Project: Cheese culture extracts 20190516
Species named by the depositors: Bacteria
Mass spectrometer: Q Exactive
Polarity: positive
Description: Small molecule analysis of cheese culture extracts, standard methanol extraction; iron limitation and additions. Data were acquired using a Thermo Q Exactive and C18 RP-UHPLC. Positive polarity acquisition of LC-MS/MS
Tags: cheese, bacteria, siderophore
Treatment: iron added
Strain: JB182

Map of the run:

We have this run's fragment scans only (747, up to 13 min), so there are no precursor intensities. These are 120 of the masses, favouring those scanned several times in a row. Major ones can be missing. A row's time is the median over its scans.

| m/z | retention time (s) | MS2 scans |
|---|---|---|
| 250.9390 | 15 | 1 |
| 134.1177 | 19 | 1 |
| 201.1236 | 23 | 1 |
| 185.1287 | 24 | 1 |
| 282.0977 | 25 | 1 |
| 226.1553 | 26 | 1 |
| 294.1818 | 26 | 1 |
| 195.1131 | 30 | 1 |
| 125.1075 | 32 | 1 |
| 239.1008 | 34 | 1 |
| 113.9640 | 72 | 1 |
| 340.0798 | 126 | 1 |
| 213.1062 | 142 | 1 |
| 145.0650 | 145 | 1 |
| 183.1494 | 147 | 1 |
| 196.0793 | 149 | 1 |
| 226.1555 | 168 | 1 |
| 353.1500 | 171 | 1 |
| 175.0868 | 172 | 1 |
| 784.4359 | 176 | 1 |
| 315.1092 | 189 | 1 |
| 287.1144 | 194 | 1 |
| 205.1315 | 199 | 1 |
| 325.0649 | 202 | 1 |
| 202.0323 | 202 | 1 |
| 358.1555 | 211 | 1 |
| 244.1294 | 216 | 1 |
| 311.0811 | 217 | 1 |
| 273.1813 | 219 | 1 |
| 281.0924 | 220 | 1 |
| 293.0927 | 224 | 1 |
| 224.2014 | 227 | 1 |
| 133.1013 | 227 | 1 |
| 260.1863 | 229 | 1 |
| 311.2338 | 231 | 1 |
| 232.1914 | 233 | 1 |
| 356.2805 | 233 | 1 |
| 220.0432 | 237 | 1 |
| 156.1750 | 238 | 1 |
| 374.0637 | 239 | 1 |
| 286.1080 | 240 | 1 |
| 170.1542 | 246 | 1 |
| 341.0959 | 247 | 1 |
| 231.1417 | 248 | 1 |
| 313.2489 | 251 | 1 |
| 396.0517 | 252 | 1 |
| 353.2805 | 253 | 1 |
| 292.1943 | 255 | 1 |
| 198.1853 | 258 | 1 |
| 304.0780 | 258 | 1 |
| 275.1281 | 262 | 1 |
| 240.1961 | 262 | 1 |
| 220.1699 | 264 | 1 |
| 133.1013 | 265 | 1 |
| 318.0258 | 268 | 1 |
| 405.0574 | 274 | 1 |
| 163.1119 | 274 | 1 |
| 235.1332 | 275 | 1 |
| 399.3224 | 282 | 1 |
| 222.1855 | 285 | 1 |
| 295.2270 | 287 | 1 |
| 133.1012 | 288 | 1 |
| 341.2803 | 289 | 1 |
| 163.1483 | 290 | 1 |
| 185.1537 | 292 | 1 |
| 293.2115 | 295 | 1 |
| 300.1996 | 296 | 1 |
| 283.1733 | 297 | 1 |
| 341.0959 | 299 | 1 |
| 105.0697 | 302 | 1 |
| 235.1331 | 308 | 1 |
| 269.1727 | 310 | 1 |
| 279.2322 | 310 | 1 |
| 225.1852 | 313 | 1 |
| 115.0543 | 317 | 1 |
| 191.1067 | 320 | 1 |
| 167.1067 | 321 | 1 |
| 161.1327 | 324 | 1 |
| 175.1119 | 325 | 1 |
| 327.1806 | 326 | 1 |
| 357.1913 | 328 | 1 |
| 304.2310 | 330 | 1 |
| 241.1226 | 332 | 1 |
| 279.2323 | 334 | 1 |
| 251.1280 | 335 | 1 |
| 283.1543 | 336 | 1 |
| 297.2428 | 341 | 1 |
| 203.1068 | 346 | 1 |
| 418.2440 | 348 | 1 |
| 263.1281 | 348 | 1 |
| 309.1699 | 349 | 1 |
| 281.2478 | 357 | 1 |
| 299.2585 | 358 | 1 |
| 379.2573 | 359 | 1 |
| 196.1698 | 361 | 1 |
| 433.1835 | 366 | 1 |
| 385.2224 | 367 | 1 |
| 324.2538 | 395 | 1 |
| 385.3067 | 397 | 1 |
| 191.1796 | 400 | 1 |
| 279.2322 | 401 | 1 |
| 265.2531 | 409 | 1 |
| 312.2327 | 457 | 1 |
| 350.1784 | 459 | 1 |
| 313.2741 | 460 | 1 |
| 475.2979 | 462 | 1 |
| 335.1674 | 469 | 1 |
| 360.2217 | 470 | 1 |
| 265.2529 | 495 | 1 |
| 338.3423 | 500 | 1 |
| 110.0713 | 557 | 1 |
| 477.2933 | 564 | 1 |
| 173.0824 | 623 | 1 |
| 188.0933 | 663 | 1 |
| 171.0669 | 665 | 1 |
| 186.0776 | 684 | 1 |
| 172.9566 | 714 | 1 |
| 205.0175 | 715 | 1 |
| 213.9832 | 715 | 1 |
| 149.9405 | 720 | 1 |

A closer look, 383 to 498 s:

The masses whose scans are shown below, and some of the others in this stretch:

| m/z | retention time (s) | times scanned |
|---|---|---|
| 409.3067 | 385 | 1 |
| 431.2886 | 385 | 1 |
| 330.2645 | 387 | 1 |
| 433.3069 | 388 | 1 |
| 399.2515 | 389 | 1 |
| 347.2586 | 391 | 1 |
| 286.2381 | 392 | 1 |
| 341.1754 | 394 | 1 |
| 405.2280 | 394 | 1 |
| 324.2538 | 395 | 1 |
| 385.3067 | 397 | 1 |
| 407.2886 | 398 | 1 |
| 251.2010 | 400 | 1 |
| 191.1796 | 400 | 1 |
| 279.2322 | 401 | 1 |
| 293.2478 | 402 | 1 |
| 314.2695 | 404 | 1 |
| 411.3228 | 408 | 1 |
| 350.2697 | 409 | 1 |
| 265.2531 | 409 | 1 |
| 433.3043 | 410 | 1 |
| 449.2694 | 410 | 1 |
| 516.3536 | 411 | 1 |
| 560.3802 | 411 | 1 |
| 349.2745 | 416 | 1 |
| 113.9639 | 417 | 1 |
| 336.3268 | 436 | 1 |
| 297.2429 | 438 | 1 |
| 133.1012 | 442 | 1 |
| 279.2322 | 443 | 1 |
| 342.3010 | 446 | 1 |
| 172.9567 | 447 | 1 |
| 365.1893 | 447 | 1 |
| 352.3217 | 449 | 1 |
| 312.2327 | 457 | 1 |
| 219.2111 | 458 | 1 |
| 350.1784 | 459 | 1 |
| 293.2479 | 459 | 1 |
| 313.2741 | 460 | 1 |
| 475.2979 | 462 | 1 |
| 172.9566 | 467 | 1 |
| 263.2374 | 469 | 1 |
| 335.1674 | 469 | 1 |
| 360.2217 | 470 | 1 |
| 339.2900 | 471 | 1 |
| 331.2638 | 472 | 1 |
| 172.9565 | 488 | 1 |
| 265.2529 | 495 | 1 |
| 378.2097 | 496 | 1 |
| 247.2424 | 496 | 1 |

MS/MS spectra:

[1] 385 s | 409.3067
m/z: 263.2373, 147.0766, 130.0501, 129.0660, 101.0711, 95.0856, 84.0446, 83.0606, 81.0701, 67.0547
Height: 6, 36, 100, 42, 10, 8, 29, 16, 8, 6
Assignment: Likely formula C23H40N2O4 ([M+H]+, ion C23H41N2O4+). (p = 0.93).
Peak formulas, by exact mass: 263.2373 C18H31O+; 147.0766 C5H11N2O3+; 130.0501 C5H8NO3+; 129.0660 C5H9N2O2+; 101.0711 C4H9N2O+; 95.0856 C7H11+; 84.0446 C4H6NO+; 83.0606 C4H7N2+; 81.0701 C6H9+; 67.0547 C5H7+

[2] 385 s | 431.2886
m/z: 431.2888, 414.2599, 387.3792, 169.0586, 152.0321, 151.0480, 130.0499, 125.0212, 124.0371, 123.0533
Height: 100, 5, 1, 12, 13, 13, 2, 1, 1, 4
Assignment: Elutes with scan 1, and the two masses fit one molecule, C23H40N2O4, as [M+H]+ there and [M+Na]+ here. So this ion is probably C23H40N2NaO4+.
Peak formulas, by exact mass: 431.2888 C23H40N2NaO4+ (precursor); 169.0586 C5H10N2NaO3+; 152.0321 C5H7NNaO3+; 151.0480 C5H8N2NaO2+; 130.0499 C5H8NO3+; 125.0212 C4H6NaO3+; 124.0371 C4H7NNaO2+; 123.0533 C4H8N2NaO+

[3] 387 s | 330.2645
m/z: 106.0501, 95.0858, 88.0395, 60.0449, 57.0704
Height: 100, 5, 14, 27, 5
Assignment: Likely formula C18H35NO4 ([M+H]+, ion C18H36NO4+). (p = 1.00). Class: Carboxylic acids and derivatives.
Peak formulas, by exact mass: 106.0501 C3H8NO3+; 95.0858 C7H11+; 88.0395 C3H6NO2+; 60.0449 C2H6NO+; 57.0704 C4H9+

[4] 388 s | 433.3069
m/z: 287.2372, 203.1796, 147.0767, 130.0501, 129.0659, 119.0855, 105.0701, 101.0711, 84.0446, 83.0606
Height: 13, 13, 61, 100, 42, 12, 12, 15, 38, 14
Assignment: Likely formula C25H40N2O4 ([M+H]+, ion C25H41N2O4+). (p = 0.93).
Peak formulas, by exact mass: 287.2372 C20H31O+; 203.1796 C15H23+; 147.0767 C5H11N2O3+; 130.0501 C5H8NO3+; 129.0659 C5H9N2O2+; 119.0855 C9H11+; 105.0701 C8H9+; 101.0711 C4H9N2O+; 84.0446 C4H6NO+; 83.0606 C4H7N2+

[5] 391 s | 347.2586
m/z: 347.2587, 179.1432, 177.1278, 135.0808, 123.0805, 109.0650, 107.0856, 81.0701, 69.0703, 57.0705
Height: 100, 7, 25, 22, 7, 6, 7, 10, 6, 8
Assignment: Composition C22H35O3+; not identified further. (p = 0.98).
Peak formulas, by exact mass: 347.2587 C22H35O3+ (precursor); 179.1432 C12H19O+; 177.1278 C12H17O+; 135.0808 C9H11O+; 123.0805 C8H11O+; 109.0650 C7H9O+; 107.0856 C8H11+; 81.0701 C6H9+; 69.0703 C5H9+; 57.0705 C4H9+

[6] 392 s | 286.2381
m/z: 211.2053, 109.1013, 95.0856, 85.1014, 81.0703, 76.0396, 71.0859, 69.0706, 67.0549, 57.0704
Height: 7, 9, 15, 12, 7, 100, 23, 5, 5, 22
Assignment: Gly-C14:0, C16H31NO3, [M+H]+, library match (level 2). SMILES C(CCCCCC)CCCCCCC(=O)NCC(=O)O Chain, branch and double-bond positions are not determined.
Peak formulas, by exact mass: 109.1013 C8H13+; 95.0856 C7H11+; 85.1014 C6H13+; 81.0703 C6H9+; 76.0396 C2H6NO2+; 71.0859 C5H11+; 69.0706 C5H9+; 67.0549 C5H7+; 57.0704 C4H9+

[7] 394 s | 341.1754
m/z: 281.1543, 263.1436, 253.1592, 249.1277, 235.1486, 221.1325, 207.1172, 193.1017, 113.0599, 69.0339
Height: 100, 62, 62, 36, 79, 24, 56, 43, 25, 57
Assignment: The ion is best explained as C21H25O4+.
Peak formulas, by exact mass: 281.1543 C19H21O2+ loss of C2H4O2; 263.1436 C19H19O+ loss of C2H6O3; 253.1592 C18H21O+ loss of C3H4O3; 249.1277 C18H17O+ loss of C3H8O3; 235.1486 C18H19+; 221.1325 C17H17+; 207.1172 C16H15+; 193.1017 C15H13+; 113.0599 C6H9O2+; 69.0339 C4H5O+

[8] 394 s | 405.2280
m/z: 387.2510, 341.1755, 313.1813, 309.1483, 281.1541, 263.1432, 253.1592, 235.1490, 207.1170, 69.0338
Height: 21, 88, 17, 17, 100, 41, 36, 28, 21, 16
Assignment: Likely formula C23H32O6 ([M+H]+, ion C23H33O6+). (p = 0.80).
Peak formulas, by exact mass: 341.1755 C21H25O4+; 313.1813 C20H25O3+ loss of C3H8O3; 309.1483 C20H21O3+; 253.1592 C18H21O+; 207.1170 C16H15+; 69.0338 C4H5O+

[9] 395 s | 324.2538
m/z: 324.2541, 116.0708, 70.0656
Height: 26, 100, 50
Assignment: Likely formula C19H33NO3 ([M+H]+, ion C19H34NO3+). (p = 0.86).
Peak formulas, by exact mass: 324.2541 C19H34NO3+ (precursor); 116.0708 C5H10NO2+; 70.0656 C4H8N+

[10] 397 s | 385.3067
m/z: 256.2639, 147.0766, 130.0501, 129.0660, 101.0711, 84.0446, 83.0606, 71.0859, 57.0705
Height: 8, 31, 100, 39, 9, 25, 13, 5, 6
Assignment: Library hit: Gln-C16:0; C21H40N2O4; [M+H]+; CCCCCCCCCCCCCCCC(=O)NC(CCC(N)=O)C(=O)O. Chain isomers are possible.
Peak formulas, by exact mass: 256.2639 C16H34NO+; 147.0766 C5H11N2O3+; 130.0501 C5H8NO3+; 129.0660 C5H9N2O2+; 101.0711 C4H9N2O+; 84.0446 C4H6NO+; 83.0606 C4H7N2+

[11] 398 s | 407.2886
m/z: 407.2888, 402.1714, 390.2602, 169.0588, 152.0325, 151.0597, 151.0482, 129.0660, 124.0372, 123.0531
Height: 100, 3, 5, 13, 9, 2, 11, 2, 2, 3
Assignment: Elutes with scan 10, and the two masses fit one molecule, C21H40N2O4, as [M+H]+ there and [M+Na]+ here. [M+Na]+ of C21H40N2O4. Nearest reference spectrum Gln-C16:0, CCCCCCCCCCCCCCCC(=O)NC(CCC(N)=O)C(=O)O; the fit is partial, so an isomer is as likely. Branching and double-bond position are not determined by this spectrum.
Peak formulas, by exact mass: 407.2888 C21H40N2NaO4+ (precursor); 169.0588 C5H10N2NaO3+; 152.0325 C5H7NNaO3+; 151.0482 C5H8N2NaO2+; 124.0372 C4H7NNaO2+; 123.0531 C4H8N2NaO+

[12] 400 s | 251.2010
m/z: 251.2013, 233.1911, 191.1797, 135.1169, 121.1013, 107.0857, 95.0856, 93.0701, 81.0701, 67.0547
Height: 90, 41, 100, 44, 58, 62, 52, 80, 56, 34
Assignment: C16H26O2, seen as [M+H]+. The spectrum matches Sclareolide, CC1(C)CCCC2(C)C1CCC1(C)OC(=O)CC12 (MSI level 2).
Peak formulas, by exact mass: 251.2013 C16H27O2+ (precursor); 233.1911 C16H25O+ loss of H2O; 191.1797 C14H23+ loss of C2H4O2; 135.1169 C10H15+; 121.1013 C9H13+; 107.0857 C8H11+; 95.0856 C7H11+; 93.0701 C7H9+; 81.0701 C6H9+; 67.0547 C5H7+

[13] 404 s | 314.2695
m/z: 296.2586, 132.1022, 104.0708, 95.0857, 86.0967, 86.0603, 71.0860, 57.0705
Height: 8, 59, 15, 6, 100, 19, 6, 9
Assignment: Likely formula C18H35NO3 ([M+H]+, ion C18H36NO3+). (p = 0.96).
Peak formulas, by exact mass: 296.2586 C18H34NO2+ loss of H2O; 132.1022 C6H14NO2+; 104.0708 C4H10NO2+; 95.0857 C7H11+; 86.0967 C5H12N+; 86.0603 C4H8NO+; 71.0860 C5H11+; 57.0705 C4H9+

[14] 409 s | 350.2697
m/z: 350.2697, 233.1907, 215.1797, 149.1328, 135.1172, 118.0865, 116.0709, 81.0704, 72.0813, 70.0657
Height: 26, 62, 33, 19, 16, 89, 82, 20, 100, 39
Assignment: Level 3: related to FA 14:2 amide of valine, with +C2H2 (+26.0157 Da). Formula C21H35NO3, [M+H]+. The formula is firmer than the structure.
Peak formulas, by exact mass: 350.2697 C21H36NO3+ (precursor); 233.1907 C16H25O+; 215.1797 C16H23+; 149.1328 C11H17+; 135.1172 C10H15+; 118.0865 C5H12NO2+; 81.0704 C6H9+; 72.0813 C4H10N+

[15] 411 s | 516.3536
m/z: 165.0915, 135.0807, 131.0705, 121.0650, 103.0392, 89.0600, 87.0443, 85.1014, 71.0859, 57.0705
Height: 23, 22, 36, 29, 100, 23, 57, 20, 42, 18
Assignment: Tentatively CCCCCCCCCc1ccc(OCCOCCOCCOCCOCCOCC(=O)O)cc1 or a related isomer (C27H46O8, [M+NH4]+). (p = 0.52).
Peak formulas, by exact mass: 165.0915 C10H13O2+; 135.0807 C9H11O+; 131.0705 C6H11O3+; 121.0650 C8H9O+; 103.0392 C4H7O3+; 87.0443 C4H7O2+; 85.1014 C6H13+; 71.0859 C5H11+; 57.0705 C4H9+
Ranked candidates for C27H46O8 [M+NH4]+: CCCCCCCCCc1ccc(OCCOCCOCCOCCOCCOCC(=O)O)cc1: 0.42; CCC(C)CCC(CC)c1ccc(OCCOCCOCCOCCOCCOCC(=O)O)cc1: 0.08; none of these: 0.50

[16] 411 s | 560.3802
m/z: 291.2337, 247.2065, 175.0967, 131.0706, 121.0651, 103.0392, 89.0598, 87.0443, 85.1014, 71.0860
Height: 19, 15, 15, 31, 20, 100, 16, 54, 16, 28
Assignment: Tentatively CCCCCCCCCc1ccc(OCCOCCOCCOCCOCCOCCOCC(=O)O)cc1 or a related isomer (C29H50O9, [M+NH4]+). (p = 0.52).
Peak formulas, by exact mass: 247.2065 C17H27O+; 175.0967 C8H15O4+; 131.0706 C6H11O3+; 121.0651 C8H9O+; 103.0392 C4H7O3+; 89.0598 C4H9O2+; 87.0443 C4H7O2+; 85.1014 C6H13+; 71.0860 C5H11+
Ranked candidates for C29H50O9 [M+NH4]+: CCCCCCCCCc1ccc(OCCOCCOCCOCCOCCOCCOCC(=O)O)cc1: 0.36; CCC(C)CCC(CC)c1ccc(OCCOCCOCCOCCOCCOCCOCC(=O)O)cc1: 0.08; none of these: 0.56

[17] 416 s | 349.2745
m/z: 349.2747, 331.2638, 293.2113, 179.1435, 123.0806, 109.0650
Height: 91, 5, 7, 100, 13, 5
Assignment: Composition C22H37O3+; not identified further. (p = 1.00).
Peak formulas, by exact mass: 349.2747 C22H37O3+ (precursor); 331.2638 C22H35O2+ loss of H2O; 293.2113 C18H29O3+ loss of C4H8; 179.1435 C12H19O+; 123.0806 C8H11O+; 109.0650 C7H9O+

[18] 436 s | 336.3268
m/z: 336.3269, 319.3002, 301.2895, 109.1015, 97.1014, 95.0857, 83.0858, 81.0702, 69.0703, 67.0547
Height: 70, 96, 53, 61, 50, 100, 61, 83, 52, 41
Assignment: Likely formula C22H41NO ([M+H]+, ion C22H42NO+). (p = 0.94).
Peak formulas, by exact mass: 336.3269 C22H42NO+ (precursor); 319.3002 C22H39O+ loss of NH3; 301.2895 C22H37+ loss of H2O + NH3; 109.1015 C8H13+; 97.1014 C7H13+; 95.0857 C7H11+; 83.0858 C6H11+; 81.0702 C6H9+; 69.0703 C5H9+; 67.0547 C5H7+

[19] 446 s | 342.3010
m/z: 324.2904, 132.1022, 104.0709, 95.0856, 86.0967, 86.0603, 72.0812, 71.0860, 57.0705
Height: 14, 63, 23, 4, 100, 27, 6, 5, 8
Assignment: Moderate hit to Leu-C14:0, C(CCCCCCCCCC)CCC(=O)NC(CC(C)C)C(=O)O; C20H39NO3 as [M+H]+. The formula is firmer than the structure. The spectrum does not place double bonds or branches.
Peak formulas, by exact mass: 132.1022 C6H14NO2+; 104.0709 C4H10NO2+; 95.0856 C7H11+; 86.0967 C5H12N+; 86.0603 C4H8NO+; 71.0860 C5H11+; 57.0705 C4H9+

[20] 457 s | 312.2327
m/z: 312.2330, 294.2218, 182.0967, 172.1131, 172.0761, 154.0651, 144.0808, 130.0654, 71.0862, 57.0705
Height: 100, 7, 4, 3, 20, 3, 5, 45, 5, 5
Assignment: Likely formula C21H29NO ([M+H]+, ion C21H30NO+). (p = 0.88).
Peak formulas, by exact mass: 312.2330 C21H30NO+ (precursor); 294.2218 C21H28N+ loss of H2O; 182.0967 C13H12N+; 172.1131 C12H14N+; 172.0761 C11H10NO+; 154.0651 C11H8N+; 144.0808 C10H10N+; 130.0654 C9H8N+; 71.0862 C5H11+; 57.0705 C4H9+

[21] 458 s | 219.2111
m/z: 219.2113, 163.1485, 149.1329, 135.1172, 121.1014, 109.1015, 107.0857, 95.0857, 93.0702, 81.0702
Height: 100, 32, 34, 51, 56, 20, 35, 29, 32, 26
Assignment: Composition C16H27+; not identified further. (p = 1.00).
Peak formulas, by exact mass: 219.2113 C16H27+ (precursor); 163.1485 C12H19+ loss of C4H8; 149.1329 C11H17+ loss of C5H10; 135.1172 C10H15+ loss of C6H12; 121.1014 C9H13+ loss of C7H14; 109.1015 C8H13+; 107.0857 C8H11+; 95.0857 C7H11+; 93.0702 C7H9+; 81.0702 C6H9+

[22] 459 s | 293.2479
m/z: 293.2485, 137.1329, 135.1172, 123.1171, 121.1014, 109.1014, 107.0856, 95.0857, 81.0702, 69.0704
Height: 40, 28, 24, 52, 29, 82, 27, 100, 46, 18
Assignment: A weak lead: FA 18:3 methyl ester, C19H32O2, [M+H]+. (p = 0.51).
Peak formulas, by exact mass: 293.2485 C19H33O2+ (precursor); 137.1329 C10H17+; 135.1172 C10H15+; 123.1171 C9H15+; 121.1014 C9H13+; 109.1014 C8H13+; 107.0856 C8H11+; 95.0857 C7H11+; 81.0702 C6H9+; 69.0704 C5H9+

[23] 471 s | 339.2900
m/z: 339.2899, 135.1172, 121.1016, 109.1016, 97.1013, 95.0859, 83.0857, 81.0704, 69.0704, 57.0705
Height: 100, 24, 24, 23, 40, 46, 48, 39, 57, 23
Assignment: Likely formula C21H40O4 ([M+H-H2O]+, ion C21H39O3+). (p = 0.97). Class: Glycerolipids.
Peak formulas, by exact mass: 339.2899 C21H39O3+ (precursor); 135.1172 C10H15+; 121.1016 C9H13+; 109.1016 C8H13+; 97.1013 C7H13+; 95.0859 C7H11+; 83.0857 C6H11+; 81.0704 C6H9+; 69.0704 C5H9+; 57.0705 C4H9+

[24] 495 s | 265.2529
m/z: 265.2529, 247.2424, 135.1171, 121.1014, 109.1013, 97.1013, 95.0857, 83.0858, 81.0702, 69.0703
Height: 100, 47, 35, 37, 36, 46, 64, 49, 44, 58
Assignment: FA 18:1, C18H34O2, [M+H-H2O]+ (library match).
Peak formulas, by exact mass: 265.2529 C18H33O+ (precursor); 247.2424 C18H31+ loss of H2O; 135.1171 C10H15+; 121.1014 C9H13+; 109.1013 C8H13+; 97.1013 C7H13+; 95.0857 C7H11+; 83.0858 C6H11+; 81.0702 C6H9+; 69.0703 C5H9+

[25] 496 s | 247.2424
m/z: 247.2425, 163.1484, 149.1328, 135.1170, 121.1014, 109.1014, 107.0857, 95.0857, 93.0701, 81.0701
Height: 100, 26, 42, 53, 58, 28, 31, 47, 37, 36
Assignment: Elutes with scan 24, and the two masses fit one molecule, C18H34O2, as [M+H-H2O]+ there and [M+H-2H2O]+ here. So this ion is probably C18H31+.
Peak formulas, by exact mass: 247.2425 C18H31+ (precursor); 163.1484 C12H19+ loss of C6H12; 149.1328 C11H17+ loss of C7H14; 135.1170 C10H15+; 121.1014 C9H13+; 109.1014 C8H13+; 107.0857 C8H11+; 95.0857 C7H11+; 93.0701 C7H9+; 81.0701 C6H9+

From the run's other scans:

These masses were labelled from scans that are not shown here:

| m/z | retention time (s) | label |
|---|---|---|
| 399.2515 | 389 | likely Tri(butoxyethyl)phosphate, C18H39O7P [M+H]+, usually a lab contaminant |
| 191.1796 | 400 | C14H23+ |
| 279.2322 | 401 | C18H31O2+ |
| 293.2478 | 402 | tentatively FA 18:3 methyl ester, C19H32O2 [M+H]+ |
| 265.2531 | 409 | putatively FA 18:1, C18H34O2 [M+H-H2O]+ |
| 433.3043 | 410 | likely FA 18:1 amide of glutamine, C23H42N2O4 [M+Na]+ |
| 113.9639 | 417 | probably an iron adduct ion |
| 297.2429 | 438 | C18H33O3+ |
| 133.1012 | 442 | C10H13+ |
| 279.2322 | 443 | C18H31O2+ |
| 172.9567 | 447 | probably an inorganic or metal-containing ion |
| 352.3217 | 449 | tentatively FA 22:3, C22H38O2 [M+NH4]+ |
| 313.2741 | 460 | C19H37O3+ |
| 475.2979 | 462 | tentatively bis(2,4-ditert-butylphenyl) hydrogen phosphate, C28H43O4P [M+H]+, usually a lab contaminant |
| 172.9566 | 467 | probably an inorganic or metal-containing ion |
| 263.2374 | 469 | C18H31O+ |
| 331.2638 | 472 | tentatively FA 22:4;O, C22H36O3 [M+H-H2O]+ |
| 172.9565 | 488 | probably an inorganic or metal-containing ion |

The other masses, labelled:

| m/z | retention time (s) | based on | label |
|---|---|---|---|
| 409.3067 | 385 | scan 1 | probably C23H40N2O4 [M+H]+ |
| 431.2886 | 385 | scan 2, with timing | probably [M+Na]+ of the molecule that gives 409.3067 (C23H40N2O4) |
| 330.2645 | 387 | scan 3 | probably C18H35NO4 [M+H]+ |
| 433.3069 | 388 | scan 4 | probably C25H40N2O4 [M+H]+ |
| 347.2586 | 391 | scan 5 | C22H35O3+ |
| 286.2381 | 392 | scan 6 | putatively Gly-C14:0 or an isomer, C16H31NO3 [M+H]+ |
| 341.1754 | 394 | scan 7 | C21H25O4+ |
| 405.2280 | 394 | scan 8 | probably C23H32O6 [M+H]+ |
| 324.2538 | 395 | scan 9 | probably C19H33NO3 [M+H]+ |
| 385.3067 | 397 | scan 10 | putatively Gln-C16:0 or an isomer, C21H40N2O4 [M+H]+ |
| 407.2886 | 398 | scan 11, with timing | probably [M+Na]+ of the molecule that gives 385.3067 (putatively Gln-C16:0 or an isomer) |
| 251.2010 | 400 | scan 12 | putatively Sclareolide, C16H26O2 [M+H]+ |
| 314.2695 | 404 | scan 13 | probably C18H35NO3 [M+H]+ |
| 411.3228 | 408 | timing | probably [M+H]+ of the molecule that gives 433.3043 (likely FA 18:1 amide of glutamine) |
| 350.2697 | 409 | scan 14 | probably C21H35NO3 [M+H]+ |
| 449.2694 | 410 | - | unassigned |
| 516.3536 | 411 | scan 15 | tentatively CCCCCCCCCc1ccc(OCCOCCOCCOCCOCCOCC(=O)O)cc1 or an isomer, C27H46O8 [M+NH4]+, usually a lab contaminant |
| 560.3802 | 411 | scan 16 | tentatively CCCCCCCCCc1ccc(OCCOCCOCCOCCOCCOCCOCC(=O)O)cc1 or an isomer, C29H50O9 [M+NH4]+, usually a lab contaminant |
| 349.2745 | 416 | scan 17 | C22H37O3+ |
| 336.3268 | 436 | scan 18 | probably C22H41NO [M+H]+ |
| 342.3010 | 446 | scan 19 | tentatively Leu-C14:0 or an isomer, C20H39NO3 [M+H]+ |
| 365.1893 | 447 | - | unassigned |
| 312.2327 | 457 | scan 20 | probably C21H29NO [M+H]+ |
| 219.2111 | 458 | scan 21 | C16H27+ |
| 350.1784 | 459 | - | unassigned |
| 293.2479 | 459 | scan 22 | tentatively FA 18:3 methyl ester, C19H32O2 [M+H]+ |
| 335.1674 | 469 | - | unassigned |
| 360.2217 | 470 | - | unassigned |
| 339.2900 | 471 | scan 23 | probably C21H40O4 [M+H-H2O]+ |
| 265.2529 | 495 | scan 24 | putatively FA 18:1, C18H34O2 [M+H-H2O]+ |
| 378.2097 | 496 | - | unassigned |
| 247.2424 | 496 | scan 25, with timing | probably [M+H-2H2O]+ of the molecule that gives 265.2529 (putatively FA 18:1) |

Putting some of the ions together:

- At 385 s, 2 masses probably come from one molecule, C23H40N2O4: 409.3067 [M+H]+ and 431.2886 [M+Na]+.
- At 397 s, 2 masses probably come from one molecule, putatively Gln-C16:0 or an isomer (C21H40N2O4): 385.3067 [M+H]+ and 407.2886 [M+Na]+.
- At 410 s, 2 masses probably come from one molecule, likely FA 18:1 amide of glutamine (C23H42N2O4): 433.3043 [M+Na]+ and 411.3228 [M+H]+.
- At 495 s, 2 masses probably come from one molecule, putatively FA 18:1 (C18H34O2): 265.2529 [M+H-H2O]+ and 247.2424 [M+H-2H2O]+.